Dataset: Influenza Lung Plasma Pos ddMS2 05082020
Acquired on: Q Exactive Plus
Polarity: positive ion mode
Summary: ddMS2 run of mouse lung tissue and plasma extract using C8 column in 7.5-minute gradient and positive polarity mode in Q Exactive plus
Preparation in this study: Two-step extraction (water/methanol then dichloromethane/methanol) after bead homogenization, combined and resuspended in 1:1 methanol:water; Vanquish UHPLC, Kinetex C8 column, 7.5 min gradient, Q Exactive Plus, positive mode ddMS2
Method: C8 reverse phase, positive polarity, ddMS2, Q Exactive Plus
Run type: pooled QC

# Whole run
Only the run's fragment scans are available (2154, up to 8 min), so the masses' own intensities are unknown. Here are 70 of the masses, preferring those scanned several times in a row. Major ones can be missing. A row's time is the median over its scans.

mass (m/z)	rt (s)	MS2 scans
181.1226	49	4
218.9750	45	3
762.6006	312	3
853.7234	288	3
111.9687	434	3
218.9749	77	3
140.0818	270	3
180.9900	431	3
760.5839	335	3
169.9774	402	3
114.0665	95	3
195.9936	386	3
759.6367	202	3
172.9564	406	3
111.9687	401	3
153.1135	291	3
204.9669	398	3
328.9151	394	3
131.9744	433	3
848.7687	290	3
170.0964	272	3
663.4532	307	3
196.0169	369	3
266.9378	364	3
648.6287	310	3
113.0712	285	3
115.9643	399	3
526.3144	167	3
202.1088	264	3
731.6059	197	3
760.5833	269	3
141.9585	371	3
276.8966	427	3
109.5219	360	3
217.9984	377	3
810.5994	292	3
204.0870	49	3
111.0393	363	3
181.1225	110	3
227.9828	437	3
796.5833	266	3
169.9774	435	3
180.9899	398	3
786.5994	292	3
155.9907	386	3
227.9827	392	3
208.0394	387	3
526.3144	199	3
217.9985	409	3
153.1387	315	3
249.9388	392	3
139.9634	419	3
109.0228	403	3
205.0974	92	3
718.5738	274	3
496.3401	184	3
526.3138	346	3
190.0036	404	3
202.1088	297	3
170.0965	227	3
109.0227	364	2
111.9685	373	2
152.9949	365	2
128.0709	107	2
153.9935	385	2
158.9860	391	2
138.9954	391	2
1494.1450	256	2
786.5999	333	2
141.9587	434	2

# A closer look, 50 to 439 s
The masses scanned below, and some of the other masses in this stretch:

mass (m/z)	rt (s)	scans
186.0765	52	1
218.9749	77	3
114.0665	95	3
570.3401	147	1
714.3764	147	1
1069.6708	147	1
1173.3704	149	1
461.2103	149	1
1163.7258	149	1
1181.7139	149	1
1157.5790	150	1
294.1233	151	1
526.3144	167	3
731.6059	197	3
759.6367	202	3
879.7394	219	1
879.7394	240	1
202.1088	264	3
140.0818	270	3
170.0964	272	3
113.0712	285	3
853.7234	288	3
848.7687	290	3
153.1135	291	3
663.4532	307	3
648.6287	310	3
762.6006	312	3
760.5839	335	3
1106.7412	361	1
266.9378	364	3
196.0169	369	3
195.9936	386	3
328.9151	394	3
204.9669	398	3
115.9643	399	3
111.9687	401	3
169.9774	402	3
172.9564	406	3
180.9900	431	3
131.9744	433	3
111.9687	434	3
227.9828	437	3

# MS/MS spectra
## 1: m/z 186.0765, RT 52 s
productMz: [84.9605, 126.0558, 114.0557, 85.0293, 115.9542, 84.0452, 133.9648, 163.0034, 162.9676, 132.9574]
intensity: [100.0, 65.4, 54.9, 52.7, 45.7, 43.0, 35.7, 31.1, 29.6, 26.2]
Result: Tentative composition C8H12NO4+. A better scan would help confirm this. Some main peaks are unassigned, so the spectrum may be mixed.

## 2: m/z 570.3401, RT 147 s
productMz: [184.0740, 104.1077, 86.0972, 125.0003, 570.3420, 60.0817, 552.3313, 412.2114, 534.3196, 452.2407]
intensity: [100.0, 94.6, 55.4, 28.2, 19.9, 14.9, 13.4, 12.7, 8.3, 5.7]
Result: Tentatively the lipid LPC 18:1;O3 (C26H52NO10P, [M+H]+). A better scan would help confirm this.
Peak formulas, by exact mass:
  60.0817 C3H10N+
  86.0972 C5H12N+
  104.1077 C5H14NO+
  125.0003 C2H6O4P+
  184.0740 C5H15NO4P+
  412.2114 C17H35NO8P+ loss of C9H18O2
  552.3313 C26H51NO9P+ loss of H2O
  570.3420 precursor

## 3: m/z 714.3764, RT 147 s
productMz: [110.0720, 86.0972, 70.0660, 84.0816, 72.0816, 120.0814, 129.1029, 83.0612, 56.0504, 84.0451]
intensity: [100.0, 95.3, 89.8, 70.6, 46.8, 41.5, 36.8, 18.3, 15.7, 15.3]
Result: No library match. No formula scored well. By mass alone: 129.1029 C6H13N2O+, 120.0814 C8H10N+, 110.0720 C5H8N3+, 86.0972 C5H12N+, 84.0816 C5H10N+, 84.0451 C4H6NO+, 83.0612 C4H7N2+, 72.0816 C4H10N+, 70.0660 C4H8N+, 56.0504 C3H6N+. Commonly read as 120.0814 (phenylalanine immonium), 110.0720 (histidine immonium), 86.0972 (leucine or isoleucine immonium), though other structures fit.

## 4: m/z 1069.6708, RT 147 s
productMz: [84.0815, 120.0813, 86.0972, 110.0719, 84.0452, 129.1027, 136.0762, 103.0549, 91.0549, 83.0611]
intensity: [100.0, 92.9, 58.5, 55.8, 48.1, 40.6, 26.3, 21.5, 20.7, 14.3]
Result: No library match. No formula scored well. By mass alone: 120.0813 C8H10N+, 110.0719 C5H8N3+, 103.0549 C8H7+, 91.0549 C7H7+, 86.0972 C5H12N+, 84.0815 C5H10N+, 84.0452 C4H6NO+, 83.0611 C4H7N2+. Commonly read as 120.0813 (phenylalanine immonium), 110.0719 (histidine immonium), 91.0549 (benzyl or tropylium), though other structures fit.

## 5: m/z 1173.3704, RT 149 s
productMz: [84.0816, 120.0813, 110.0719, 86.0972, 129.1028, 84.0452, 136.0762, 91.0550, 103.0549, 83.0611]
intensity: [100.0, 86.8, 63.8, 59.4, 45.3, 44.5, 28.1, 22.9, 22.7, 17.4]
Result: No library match. No formula scored well. By mass alone: 136.0762 C8H10NO+, 129.1028 C6H13N2O+, 120.0813 C8H10N+, 110.0719 C5H8N3+, 103.0549 C8H7+, 91.0550 C7H7+, 86.0972 C5H12N+, 84.0816 C5H10N+, 84.0452 C4H6NO+, 83.0611 C4H7N2+. Commonly read as 136.0762 (tyrosine immonium), 120.0813 (phenylalanine immonium), 110.0719 (histidine immonium), though other structures fit.

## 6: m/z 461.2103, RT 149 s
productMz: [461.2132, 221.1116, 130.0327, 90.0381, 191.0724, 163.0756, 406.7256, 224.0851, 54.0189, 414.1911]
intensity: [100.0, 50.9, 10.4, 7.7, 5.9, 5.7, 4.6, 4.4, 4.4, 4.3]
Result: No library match. No formula scored well.

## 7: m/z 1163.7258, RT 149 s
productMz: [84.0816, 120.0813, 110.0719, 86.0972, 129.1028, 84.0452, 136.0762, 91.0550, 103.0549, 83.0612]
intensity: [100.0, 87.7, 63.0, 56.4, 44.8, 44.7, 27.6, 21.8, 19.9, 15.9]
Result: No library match. No formula scored well. By mass alone: 129.1028 C6H13N2O+, 120.0813 C8H10N+, 110.0719 C5H8N3+, 103.0549 C8H7+, 91.0550 C7H7+, 86.0972 C5H12N+, 84.0816 C5H10N+, 84.0452 C4H6NO+, 83.0612 C4H7N2+. Commonly read as 120.0813 (phenylalanine immonium), 110.0719 (histidine immonium), 91.0550 (benzyl or tropylium), though other structures fit.

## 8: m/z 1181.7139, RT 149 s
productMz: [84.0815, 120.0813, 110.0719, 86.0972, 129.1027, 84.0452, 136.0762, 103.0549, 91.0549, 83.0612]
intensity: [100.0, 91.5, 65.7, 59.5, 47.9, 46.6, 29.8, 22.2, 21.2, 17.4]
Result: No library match. No formula scored well. By mass alone: 136.0762 C8H10NO+, 120.0813 C8H10N+, 110.0719 C5H8N3+, 103.0549 C8H7+, 91.0549 C7H7+, 86.0972 C5H12N+, 84.0815 C5H10N+, 84.0452 C4H6NO+, 83.0612 C4H7N2+. Commonly read as 136.0762 (tyrosine immonium), 120.0813 (phenylalanine immonium), 110.0719 (histidine immonium), though other structures fit.

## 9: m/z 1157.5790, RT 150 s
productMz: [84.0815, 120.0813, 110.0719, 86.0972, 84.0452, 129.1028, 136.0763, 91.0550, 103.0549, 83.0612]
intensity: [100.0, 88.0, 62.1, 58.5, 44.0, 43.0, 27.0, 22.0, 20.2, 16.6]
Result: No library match. No formula scored well. By mass alone: 136.0763 C8H10NO+, 129.1028 C6H13N2O+, 120.0813 C8H10N+, 110.0719 C5H8N3+, 103.0549 C8H7+, 91.0550 C7H7+, 86.0972 C5H12N+, 84.0815 C5H10N+, 84.0452 C4H6NO+, 83.0612 C4H7N2+. Commonly read as 136.0763 (tyrosine immonium), 120.0813 (phenylalanine immonium), 110.0719 (histidine immonium), though other structures fit.

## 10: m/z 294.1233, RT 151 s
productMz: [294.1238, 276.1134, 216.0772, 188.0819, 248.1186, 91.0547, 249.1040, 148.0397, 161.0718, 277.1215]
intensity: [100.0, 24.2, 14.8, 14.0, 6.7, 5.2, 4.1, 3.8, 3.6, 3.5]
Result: Composition C17H16N3O2+; not identified further. A better scan would help confirm this.

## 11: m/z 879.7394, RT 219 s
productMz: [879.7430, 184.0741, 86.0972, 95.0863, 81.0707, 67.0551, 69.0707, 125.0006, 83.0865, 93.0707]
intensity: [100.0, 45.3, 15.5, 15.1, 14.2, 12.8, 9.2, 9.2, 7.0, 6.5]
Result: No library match. No formula scored well. By mass alone: 95.0863 C7H11+, 93.0707 C7H9+, 86.0972 C5H12N+, 83.0865 C6H11+, 81.0707 C6H9+, 69.0707 C5H9+, 67.0551 C5H7+.

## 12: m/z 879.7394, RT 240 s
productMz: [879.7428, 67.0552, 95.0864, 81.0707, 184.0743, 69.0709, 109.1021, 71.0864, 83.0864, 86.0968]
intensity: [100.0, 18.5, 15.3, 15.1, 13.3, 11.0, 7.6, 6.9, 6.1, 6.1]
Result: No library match. No formula scored well. By mass alone: 109.1021 C8H13+, 95.0864 C7H11+, 86.0968 C5H12N+, 83.0864 C6H11+, 81.0707 C6H9+, 71.0864 C5H11+, 69.0709 C5H9+, 67.0552 C5H7+.

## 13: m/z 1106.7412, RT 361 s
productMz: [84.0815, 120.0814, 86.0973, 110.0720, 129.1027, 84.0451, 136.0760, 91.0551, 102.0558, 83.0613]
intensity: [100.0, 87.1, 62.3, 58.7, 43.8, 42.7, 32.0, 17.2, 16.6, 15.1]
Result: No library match. No formula scored well. By mass alone: 120.0814 C8H10N+, 110.0720 C5H8N3+, 102.0558 C4H8NO2+, 91.0551 C7H7+, 86.0973 C5H12N+, 84.0815 C5H10N+, 84.0451 C4H6NO+, 83.0613 C4H7N2+. Commonly read as 120.0814 (phenylalanine immonium), 110.0720 (histidine immonium), 91.0551 (benzyl or tropylium), though other structures fit.

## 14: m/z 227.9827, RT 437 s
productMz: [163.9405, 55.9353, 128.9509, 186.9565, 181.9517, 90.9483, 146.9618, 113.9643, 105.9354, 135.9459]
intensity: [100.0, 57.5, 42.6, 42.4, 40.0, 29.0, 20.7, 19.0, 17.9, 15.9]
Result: Reads as inorganic or metal-containing ion.

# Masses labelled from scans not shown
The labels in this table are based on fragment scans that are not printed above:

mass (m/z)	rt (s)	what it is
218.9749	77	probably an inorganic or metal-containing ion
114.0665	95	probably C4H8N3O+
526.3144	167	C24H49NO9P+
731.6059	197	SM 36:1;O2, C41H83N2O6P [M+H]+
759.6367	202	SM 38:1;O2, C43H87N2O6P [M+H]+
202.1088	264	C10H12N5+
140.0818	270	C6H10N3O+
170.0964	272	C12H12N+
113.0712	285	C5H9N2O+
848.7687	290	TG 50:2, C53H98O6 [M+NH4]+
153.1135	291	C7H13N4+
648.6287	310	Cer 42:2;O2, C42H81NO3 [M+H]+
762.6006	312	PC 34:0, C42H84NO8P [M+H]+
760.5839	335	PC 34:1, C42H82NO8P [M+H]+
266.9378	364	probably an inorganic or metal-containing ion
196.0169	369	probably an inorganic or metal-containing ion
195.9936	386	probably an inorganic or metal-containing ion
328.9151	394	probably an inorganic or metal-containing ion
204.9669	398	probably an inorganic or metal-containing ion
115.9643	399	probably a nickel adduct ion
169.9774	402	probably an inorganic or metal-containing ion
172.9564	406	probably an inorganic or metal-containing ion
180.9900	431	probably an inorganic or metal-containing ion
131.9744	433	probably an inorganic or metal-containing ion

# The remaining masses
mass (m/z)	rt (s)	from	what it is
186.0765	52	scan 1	tentatively C8H12NO4+ (the spectrum may be mixed)
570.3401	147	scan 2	tentatively LPC 18:1;O3, C26H52NO10P [M+H]+
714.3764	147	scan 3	unassigned
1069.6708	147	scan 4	unassigned
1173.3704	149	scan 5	unassigned
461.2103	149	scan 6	unassigned
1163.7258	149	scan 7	unassigned
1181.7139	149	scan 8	unassigned
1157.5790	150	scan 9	unassigned
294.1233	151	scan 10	probably C17H16N3O2+
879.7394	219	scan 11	unassigned
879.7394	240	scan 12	unassigned
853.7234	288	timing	probably [M+Na]+ of the molecule that gives 848.7687 (TG 50:2)
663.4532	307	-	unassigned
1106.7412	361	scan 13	unassigned
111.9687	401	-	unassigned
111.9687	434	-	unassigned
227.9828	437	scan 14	probably an inorganic or metal-containing ion

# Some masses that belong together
- At 290 s, 2 masses probably come from one molecule, TG 50:2 (C53H98O6): 848.7687 [M+NH4]+ and 853.7234 [M+Na]+.